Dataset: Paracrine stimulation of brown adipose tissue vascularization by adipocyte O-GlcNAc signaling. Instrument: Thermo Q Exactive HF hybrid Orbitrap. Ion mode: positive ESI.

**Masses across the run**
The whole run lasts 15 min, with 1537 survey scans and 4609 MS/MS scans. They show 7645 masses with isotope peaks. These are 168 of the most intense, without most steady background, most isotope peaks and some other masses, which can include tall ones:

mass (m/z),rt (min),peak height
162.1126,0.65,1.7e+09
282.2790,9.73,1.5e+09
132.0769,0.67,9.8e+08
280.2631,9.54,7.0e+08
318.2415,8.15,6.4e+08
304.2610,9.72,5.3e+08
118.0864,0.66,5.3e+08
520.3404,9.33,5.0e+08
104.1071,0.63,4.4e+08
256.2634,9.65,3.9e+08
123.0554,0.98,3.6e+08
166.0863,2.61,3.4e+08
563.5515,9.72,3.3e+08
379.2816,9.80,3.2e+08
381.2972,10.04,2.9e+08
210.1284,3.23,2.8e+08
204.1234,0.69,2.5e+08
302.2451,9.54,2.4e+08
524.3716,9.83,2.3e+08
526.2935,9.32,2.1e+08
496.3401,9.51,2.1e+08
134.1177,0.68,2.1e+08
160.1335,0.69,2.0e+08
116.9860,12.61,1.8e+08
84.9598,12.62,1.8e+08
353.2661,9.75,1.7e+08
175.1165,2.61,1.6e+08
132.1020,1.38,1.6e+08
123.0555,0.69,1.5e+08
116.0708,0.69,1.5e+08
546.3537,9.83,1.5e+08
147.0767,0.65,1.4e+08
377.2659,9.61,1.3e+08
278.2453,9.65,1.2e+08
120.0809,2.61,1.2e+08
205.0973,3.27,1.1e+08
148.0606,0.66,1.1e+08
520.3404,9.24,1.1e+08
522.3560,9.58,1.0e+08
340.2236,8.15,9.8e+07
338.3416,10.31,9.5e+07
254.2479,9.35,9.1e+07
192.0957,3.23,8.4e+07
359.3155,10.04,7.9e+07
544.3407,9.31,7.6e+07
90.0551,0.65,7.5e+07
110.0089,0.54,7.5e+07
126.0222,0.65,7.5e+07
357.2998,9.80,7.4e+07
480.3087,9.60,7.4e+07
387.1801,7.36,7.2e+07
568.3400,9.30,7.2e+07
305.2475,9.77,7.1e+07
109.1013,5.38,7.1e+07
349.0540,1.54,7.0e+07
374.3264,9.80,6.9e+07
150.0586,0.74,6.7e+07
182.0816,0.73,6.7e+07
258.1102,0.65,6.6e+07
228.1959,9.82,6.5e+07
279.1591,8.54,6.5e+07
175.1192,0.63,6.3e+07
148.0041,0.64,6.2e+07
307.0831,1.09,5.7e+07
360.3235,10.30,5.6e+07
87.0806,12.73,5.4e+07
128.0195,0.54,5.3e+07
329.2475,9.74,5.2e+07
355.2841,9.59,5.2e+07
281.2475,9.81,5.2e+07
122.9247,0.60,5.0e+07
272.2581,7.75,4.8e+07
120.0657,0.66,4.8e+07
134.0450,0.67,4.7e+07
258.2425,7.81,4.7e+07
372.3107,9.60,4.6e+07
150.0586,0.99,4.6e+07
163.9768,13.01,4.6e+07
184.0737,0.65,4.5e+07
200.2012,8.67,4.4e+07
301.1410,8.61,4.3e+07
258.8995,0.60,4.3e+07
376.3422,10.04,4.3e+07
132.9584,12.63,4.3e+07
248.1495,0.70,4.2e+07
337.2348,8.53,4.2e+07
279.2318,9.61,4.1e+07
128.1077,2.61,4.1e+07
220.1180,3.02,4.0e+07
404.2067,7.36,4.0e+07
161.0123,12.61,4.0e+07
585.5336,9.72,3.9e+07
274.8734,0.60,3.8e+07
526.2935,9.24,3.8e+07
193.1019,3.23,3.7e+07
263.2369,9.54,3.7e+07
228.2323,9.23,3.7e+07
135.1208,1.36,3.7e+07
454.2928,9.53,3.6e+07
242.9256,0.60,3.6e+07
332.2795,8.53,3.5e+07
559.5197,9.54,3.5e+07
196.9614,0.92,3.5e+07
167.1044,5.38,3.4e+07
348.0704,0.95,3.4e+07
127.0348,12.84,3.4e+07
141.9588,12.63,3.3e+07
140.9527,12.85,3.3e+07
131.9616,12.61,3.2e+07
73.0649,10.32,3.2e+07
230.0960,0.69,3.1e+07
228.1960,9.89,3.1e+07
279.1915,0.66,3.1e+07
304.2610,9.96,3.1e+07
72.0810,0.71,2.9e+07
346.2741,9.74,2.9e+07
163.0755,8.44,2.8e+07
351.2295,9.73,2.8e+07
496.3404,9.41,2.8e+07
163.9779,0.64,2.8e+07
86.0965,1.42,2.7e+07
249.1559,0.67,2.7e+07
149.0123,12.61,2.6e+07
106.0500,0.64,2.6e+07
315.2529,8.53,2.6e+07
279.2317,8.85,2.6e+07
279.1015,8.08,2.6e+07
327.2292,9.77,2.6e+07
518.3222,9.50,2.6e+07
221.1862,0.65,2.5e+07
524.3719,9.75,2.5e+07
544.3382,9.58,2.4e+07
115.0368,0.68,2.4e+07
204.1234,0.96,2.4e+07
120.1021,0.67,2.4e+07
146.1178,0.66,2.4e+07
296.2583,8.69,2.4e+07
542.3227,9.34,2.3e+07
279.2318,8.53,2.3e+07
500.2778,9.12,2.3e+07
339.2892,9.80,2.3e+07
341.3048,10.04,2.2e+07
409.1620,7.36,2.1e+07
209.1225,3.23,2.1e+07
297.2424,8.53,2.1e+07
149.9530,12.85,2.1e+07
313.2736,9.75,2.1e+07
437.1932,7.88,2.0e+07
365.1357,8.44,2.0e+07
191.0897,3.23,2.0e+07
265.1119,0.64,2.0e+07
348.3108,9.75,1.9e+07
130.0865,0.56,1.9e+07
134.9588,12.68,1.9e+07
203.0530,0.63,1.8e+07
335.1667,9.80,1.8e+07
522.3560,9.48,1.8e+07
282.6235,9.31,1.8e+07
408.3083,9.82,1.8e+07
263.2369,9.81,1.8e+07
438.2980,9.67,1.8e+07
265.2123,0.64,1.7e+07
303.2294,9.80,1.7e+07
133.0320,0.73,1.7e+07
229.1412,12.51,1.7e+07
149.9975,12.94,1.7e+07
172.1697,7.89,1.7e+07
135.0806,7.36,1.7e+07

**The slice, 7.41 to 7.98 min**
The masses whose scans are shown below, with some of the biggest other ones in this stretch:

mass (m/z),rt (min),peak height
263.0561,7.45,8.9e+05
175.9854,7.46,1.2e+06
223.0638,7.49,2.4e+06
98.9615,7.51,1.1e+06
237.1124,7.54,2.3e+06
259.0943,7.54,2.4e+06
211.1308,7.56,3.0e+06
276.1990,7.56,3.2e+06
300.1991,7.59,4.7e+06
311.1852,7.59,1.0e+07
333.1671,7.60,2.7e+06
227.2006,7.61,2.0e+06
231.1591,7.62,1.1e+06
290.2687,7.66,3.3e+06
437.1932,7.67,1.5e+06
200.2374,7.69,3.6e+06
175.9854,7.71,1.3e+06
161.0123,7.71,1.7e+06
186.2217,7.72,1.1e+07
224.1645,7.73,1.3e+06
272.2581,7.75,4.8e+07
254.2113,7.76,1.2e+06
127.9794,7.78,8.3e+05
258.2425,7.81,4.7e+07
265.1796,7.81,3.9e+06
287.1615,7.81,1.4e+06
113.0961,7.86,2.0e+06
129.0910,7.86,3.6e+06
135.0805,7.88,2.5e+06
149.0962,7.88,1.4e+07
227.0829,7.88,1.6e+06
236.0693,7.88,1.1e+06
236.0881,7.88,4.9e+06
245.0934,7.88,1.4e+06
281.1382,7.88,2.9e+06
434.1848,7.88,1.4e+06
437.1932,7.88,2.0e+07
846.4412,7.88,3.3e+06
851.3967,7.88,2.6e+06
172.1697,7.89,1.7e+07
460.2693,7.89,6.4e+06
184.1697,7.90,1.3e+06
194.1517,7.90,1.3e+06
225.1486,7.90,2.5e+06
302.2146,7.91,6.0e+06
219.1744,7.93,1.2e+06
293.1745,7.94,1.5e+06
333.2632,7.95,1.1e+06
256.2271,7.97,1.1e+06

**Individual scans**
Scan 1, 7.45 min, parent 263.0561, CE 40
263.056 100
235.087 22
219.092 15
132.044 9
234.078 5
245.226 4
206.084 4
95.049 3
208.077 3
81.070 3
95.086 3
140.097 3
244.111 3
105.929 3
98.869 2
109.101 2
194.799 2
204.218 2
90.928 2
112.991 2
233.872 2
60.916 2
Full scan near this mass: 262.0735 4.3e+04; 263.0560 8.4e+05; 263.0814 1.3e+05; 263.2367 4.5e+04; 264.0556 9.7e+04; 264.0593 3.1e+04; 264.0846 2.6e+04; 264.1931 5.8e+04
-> No annotation.

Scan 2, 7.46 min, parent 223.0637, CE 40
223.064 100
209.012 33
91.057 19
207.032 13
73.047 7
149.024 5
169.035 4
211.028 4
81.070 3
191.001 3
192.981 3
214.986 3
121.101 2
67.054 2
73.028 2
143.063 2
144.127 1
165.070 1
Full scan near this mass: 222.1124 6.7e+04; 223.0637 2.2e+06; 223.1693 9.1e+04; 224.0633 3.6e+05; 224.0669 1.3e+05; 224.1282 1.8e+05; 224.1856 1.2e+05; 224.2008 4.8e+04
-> Reads as metal adduct ion. Estimated probability 0.55.

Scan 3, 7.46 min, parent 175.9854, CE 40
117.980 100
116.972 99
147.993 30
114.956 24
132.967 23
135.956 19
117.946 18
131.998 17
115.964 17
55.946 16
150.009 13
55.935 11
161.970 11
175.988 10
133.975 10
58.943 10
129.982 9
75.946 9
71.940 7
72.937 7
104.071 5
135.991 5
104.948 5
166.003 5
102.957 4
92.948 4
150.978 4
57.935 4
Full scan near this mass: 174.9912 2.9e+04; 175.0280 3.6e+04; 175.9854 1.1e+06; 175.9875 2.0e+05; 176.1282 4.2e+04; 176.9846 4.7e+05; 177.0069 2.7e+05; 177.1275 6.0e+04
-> Reads as inorganic or metal-containing ion. Estimated probability 0.80.

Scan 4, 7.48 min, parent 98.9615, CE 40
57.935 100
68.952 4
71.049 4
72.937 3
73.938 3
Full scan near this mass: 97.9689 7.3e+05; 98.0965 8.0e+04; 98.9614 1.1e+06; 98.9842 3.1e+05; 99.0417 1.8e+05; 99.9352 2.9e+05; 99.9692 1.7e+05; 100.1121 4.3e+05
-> Reads as inorganic or metal-containing ion. Estimated probability 0.80.

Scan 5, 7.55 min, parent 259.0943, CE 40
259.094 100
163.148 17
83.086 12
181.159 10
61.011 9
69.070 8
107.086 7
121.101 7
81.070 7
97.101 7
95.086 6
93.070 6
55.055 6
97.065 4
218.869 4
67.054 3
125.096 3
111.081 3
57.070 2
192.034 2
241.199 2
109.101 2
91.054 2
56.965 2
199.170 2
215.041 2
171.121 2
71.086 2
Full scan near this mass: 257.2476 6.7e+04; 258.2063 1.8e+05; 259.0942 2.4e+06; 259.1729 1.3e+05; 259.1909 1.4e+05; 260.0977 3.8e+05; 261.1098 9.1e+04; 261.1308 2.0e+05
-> The ion is C13H16NaO4+. Estimated probability 0.98. Class: Benzene and substituted derivatives. Another ion of the same compound would help confirm this.
Peaks:
  55.055 C4H7+
  57.070 C4H9+
  67.054 C5H7+
  69.070 C5H9+
  71.086 C5H11+
  81.070 C6H9+
  83.086 C6H11+
  91.054 C7H7+
  93.070 C7H9+
  95.086 C7H11+
  97.065 C6H9O+
  97.101 C7H13+
  107.086 C8H11+
  109.101 C8H13+
  111.081 C7H11O+
  121.101 C9H13+
  125.096 C8H13O+
  259.094 C13H16NaO4+ (precursor)

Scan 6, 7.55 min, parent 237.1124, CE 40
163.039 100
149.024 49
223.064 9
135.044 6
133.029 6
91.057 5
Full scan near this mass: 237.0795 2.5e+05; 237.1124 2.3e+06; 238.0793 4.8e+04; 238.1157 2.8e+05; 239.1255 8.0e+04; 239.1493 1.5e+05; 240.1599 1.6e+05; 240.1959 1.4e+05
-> [M+H]+ of C13H16O4; probably Butyl methyl phthalate, CCCCOC(=O)c1ccccc1C(=O)OC or a near isomer. Estimated probability 0.73. Class: Benzene and substituted derivatives.
Peaks:
  133.029 C8H5O2+
  135.044 C8H7O2+
  149.024 C8H5O3+ loss of C5H12O
  163.039 C9H7O3+ loss of C4H10O

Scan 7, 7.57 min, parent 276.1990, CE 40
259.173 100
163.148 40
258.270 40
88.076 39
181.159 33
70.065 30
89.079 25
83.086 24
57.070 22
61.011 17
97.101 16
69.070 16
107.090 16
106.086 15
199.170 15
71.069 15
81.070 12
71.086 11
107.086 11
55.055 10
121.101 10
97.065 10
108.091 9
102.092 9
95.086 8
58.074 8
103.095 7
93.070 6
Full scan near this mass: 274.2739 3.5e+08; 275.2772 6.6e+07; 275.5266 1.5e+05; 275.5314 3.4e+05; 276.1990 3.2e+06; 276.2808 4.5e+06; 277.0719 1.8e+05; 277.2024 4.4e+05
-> Losses from the precursor: NH3 to 259.173. The spectrum may be mixed.

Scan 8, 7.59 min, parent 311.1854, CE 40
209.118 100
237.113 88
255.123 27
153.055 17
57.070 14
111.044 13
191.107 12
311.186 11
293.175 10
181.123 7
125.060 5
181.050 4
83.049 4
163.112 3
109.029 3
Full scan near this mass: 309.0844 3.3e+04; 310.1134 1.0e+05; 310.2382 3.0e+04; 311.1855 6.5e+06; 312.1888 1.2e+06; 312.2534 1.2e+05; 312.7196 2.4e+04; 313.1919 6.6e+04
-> Likely formula C17H26O5 ([M+H]+, ion C17H27O5+). Estimated probability 0.90.
Peaks:
  57.070 C4H9+
  111.044 C6H7O2+
  125.060 C7H9O2+
  153.055 C8H9O3+
  181.050 C9H9O4+
  181.123 C11H17O2+
  191.107 C12H15O2+
  209.118 C12H17O3+
  237.113 C13H17O4+ loss of C4H10O
  255.123 C13H19O5+ loss of C4H8
  293.175 C17H25O4+ loss of H2O
  311.186 C17H27O5+ (precursor)

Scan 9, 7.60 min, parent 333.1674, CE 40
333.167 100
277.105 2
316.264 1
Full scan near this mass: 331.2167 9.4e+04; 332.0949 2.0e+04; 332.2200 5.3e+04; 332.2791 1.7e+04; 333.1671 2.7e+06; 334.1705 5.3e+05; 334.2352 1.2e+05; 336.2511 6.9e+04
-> Appears at about the same time as scan 8, and the two masses fit one molecule, C17H26O5, as [M+H]+ there and [M+Na]+ here. So this ion is probably C17H26NaO5+.
Peaks:
  277.105 C13H18NaO5+ loss of C4H8
  333.167 C17H26NaO5+ (precursor)

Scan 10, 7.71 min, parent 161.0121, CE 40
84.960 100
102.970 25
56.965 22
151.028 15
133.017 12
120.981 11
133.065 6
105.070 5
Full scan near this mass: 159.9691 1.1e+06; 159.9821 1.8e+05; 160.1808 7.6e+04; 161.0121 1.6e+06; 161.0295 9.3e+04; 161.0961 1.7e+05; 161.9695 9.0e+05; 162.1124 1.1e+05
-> Reads as calcium adduct ion (CaC4H9O4+). Estimated probability 0.79.

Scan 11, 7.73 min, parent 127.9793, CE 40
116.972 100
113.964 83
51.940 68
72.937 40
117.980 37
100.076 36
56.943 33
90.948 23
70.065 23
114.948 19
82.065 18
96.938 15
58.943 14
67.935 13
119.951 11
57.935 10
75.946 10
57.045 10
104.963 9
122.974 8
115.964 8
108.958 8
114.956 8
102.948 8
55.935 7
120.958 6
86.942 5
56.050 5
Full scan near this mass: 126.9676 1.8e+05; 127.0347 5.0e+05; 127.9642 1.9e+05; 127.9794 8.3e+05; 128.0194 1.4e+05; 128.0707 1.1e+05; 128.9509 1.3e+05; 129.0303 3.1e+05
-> Reads as inorganic or metal-containing ion. Estimated probability 0.80.

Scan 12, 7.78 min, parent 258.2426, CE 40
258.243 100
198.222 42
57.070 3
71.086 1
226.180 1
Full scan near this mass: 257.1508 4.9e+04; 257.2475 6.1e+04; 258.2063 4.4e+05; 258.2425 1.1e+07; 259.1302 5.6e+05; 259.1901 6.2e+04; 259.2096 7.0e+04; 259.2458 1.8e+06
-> Tentatively 3-(dodecylamino)propanoic acid, CCCCCCCCCCCCNCCC(=O)O or a related isomer (C15H31NO2, [M+H]+). Estimated probability 0.52. Class: Carboxylic acids and derivatives.
Peaks:
  57.070 C4H9+
  198.222 C13H28N+ loss of C2H4O2
  258.243 C15H32NO2+ (precursor)

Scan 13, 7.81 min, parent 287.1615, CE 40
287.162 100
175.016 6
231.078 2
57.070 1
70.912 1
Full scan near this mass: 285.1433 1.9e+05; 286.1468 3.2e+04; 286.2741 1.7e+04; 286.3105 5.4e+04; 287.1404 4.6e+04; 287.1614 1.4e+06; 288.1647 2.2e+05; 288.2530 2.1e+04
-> The ion is C16H24NaO3+. Another ion of the same compound would help confirm this.

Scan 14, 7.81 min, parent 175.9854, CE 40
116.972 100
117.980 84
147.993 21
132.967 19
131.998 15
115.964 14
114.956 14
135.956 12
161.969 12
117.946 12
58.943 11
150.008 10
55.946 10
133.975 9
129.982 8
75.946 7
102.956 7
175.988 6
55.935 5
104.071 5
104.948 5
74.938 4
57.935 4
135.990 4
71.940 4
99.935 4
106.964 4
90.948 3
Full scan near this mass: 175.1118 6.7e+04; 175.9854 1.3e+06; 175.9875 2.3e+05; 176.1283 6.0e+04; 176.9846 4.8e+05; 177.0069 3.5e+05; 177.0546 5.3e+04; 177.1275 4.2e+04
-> Reads as inorganic or metal-containing ion. Estimated probability 0.80.

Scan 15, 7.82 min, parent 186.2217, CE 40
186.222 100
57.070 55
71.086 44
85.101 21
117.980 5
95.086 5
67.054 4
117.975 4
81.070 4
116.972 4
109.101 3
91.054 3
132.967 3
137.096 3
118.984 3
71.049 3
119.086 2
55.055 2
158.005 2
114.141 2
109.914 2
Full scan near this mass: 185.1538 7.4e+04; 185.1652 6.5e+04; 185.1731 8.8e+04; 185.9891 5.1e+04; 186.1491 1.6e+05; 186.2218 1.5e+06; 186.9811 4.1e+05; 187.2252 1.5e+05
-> The ion is C12H28N+. Estimated probability 1.00. Class: Organonitrogen compounds.
Peaks:
  55.055 C4H7+
  57.070 C4H9+
  71.086 C5H11+
  85.101 C6H13+
  186.222 C12H28N+ (precursor)

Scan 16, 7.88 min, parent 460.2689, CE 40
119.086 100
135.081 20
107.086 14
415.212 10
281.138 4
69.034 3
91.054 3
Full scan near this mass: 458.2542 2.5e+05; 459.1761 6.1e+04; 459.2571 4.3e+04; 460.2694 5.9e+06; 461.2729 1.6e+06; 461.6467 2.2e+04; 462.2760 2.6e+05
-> Candidate ion formulas, none certain: C26H38NO6+, score 0.85. If C26H38NO6+: fragments: 415.212 C24H31O6+, 281.138 C15H21O5+, 135.081 C9H11O+, 119.086 C9H11+, 107.086 C8H11+.

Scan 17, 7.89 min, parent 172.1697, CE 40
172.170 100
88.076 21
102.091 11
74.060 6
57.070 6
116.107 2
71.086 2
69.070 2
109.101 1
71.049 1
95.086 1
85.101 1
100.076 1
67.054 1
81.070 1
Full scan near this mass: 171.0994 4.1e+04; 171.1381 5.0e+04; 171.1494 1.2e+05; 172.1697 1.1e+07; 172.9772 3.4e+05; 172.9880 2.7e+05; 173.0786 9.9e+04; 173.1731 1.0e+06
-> Likely Decanamide, CCCCCCCCCC(N)=O (C10H21NO, [M+H]+). Estimated probability 0.74. Class: Fatty Acyls.
Candidates for C10H21NO [M+H]+, with the chance of each:
  Decanamide, CCCCCCCCCC(N)=O 0.74
  something else 0.26
Peaks:
  57.070 C4H9+
  69.070 C5H9+
  71.049 C4H7O+
  71.086 C5H11+
  74.060 C3H8NO+ loss of C7H14
  85.101 C6H13+ loss of C4H9NO
  88.076 C4H10NO+ loss of C6H12
  95.086 C7H11+
  102.091 C5H12NO+ loss of C5H10
  109.101 C8H13+
  116.107 C6H14NO+ loss of C4H8
  172.170 C10H22NO+ (precursor)

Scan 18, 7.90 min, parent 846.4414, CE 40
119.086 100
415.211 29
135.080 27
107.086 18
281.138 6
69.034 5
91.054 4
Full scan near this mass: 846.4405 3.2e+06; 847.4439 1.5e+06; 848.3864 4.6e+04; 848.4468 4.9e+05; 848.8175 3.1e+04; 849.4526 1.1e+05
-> Unknown.

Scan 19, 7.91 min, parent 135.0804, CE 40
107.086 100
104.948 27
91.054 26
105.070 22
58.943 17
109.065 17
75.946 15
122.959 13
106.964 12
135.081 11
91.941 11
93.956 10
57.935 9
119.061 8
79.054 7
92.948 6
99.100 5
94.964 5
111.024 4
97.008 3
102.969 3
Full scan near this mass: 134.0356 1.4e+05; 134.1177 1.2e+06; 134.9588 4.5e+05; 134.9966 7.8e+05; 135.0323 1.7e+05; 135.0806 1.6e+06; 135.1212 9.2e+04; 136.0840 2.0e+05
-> The ion is C9H11O+. Estimated probability 1.00. Class: Benzene and substituted derivatives.
Candidates for C9H10O [M+H]+, with the chance of each:
  2,4-Dimethylbenzaldehyde, Cc1ccc(C=O)c(C)c1 0.06
  3,4-Dimethylbenzaldehyde, Cc1ccc(C=O)cc1C 0.06
  3,5-Dimethylbenzaldehyde, Cc1cc(C)cc(C=O)c1 0.05
  something else 0.83
Peaks:
  79.054 C6H7+ loss of C3H4O
  91.054 C7H7+ loss of C2H4O
  105.070 C8H9+ loss of CH2O
  107.086 C8H11+ loss of CO
  109.065 C7H9O+ loss of C2H2
  135.081 C9H11O+ (precursor)

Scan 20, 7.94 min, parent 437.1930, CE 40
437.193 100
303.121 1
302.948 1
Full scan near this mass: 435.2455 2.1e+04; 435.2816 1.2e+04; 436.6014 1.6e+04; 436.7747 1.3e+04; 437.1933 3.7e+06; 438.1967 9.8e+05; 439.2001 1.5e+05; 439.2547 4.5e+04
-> Likely formula C24H30O6 ([M+Na]+, ion C24H30NaO6+). A better scan would help confirm this. Estimated probability 0.91.
Candidates for C24H30O6 [M+Na]+, with the chance of each:
  Dimethyldibenzylidene sorbitol, Cc1ccc(C2OC3COC(c4ccc(C)c(C)c4)OC3C(C(O)CO)O2)cc1C 0.21
  CCc1ccc(C2OC3COC(c4ccc(CC)cc4)OC3C(C(O)CO)O2)cc1 0.05
  Cc1ccc(C2OC3COC(c4ccc(C)cc4C)OC3C(C(O)CO)O2)c(C)c1 0.04
  Cc1ccc(C2OCC(C3OC(c4ccc(C)c(C)c4)OC3C(O)CO)O2)cc1C 0.04
  something else 0.66
Peaks:
  303.121 C15H20NaO5+
  437.193 C24H30NaO6+ (precursor)

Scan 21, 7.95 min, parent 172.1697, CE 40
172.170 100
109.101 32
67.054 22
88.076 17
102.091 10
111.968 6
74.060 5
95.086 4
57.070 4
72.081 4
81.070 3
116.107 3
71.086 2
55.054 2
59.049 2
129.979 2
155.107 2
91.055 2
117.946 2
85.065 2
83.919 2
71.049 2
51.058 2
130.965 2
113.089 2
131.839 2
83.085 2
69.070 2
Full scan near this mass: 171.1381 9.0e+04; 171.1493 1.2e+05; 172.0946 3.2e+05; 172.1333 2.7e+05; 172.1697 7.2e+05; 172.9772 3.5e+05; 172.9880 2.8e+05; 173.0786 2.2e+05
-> Likely formula C10H21NO ([M+H]+, ion C10H22NO+). Estimated probability 0.95.
Candidates for C10H21NO [M+H]+, with the chance of each:
  Decanamide, CCCCCCCCCC(N)=O 0.44
  something else 0.56
Peaks:
  55.054 C4H7+
  57.070 C4H9+
  59.049 C3H7O+
  67.054 C5H7+
  69.070 C5H9+
  71.049 C4H7O+
  71.086 C5H11+
  72.081 C4H10N+
  74.060 C3H8NO+ loss of C7H14
  81.070 C6H9+
  83.085 C6H11+ loss of C4H11NO
  85.065 C5H9O+ loss of C5H13N
  88.076 C4H10NO+ loss of C6H12
  95.086 C7H11+
  102.091 C5H12NO+ loss of C5H10
  109.101 C8H13+
  116.107 C6H14NO+ loss of C4H8
  172.170 C10H22NO+ (precursor)

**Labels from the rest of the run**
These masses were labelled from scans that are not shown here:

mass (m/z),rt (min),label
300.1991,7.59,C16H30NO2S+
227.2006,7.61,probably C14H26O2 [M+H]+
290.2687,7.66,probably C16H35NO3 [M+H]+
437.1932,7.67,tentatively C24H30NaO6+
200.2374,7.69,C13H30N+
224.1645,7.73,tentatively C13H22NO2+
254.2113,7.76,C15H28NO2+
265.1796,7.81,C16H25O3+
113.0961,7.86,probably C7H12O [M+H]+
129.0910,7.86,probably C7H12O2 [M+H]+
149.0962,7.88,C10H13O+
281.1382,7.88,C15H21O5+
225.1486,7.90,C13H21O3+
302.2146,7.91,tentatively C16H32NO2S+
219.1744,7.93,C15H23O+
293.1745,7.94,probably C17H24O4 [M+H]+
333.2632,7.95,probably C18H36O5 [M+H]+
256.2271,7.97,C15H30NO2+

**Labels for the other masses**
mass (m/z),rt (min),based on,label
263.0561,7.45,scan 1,no label
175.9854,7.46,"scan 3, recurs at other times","probably an inorganic or metal-containing ion (perhaps background, or a peak's tail)"
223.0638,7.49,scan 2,probably a metal adduct ion
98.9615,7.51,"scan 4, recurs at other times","probably an inorganic or metal-containing ion (perhaps background, or a peak's tail)"
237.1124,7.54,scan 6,"likely Butyl methyl phthalate or an isomer, C13H16O4 [M+H]+, usually a lab contaminant"
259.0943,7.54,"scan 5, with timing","probably [M+Na]+ of the molecule that gives 237.1124 (likely Butyl methyl phthalate or an isomer), usually a lab contaminant"
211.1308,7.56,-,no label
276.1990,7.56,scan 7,no label
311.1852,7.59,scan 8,probably C17H26O5 [M+H]+
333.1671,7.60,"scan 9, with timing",probably [M+Na]+ of the molecule that gives 311.1852 (C17H26O5)
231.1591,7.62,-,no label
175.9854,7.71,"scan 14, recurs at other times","probably an inorganic or metal-containing ion (perhaps background, or a peak's tail)"
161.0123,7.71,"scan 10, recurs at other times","probably a calcium adduct ion (perhaps background, or a peak's tail)"
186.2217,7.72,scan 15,C12H28N+
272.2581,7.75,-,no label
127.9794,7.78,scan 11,probably an inorganic or metal-containing ion
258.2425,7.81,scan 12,"tentatively 3-(dodecylamino)propanoic acid or an isomer, C15H31NO2 [M+H]+, usually a lab contaminant"
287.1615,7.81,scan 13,probably C16H24NaO3+
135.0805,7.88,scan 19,C9H11O+
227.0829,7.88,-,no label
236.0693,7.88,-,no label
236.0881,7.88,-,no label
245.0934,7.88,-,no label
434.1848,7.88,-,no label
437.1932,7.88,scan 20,probably C24H30O6 [M+Na]+
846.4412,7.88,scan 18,no label
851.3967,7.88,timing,probably [2M+Na]+ of the molecule that gives 437.1932 (C24H30O6)
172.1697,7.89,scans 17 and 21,"likely Decanamide, C10H21NO [M+H]+"
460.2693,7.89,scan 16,no label
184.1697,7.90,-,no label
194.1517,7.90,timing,probably [M+Na]+ of the molecule that gives 172.1697 (likely Decanamide)

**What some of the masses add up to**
- At 7.54 min, 2 masses probably come from one molecule, likely Butyl methyl phthalate or an isomer (C13H16O4), usually a lab contaminant: 237.1124 [M+H]+ and 259.0943 [M+Na]+.
- At 7.59 min, 2 masses probably come from one molecule, C17H26O5: 311.1852 [M+H]+ and 333.1671 [M+Na]+.
- At 7.88 min, 2 masses probably come from one molecule, C24H30O6: 437.1932 [M+Na]+ and 851.3967 [2M+Na]+.
- At 7.89 min, 2 masses probably come from one molecule, likely Decanamide (C10H21NO): 172.1697 [M+H]+ and 194.1517 [M+Na]+.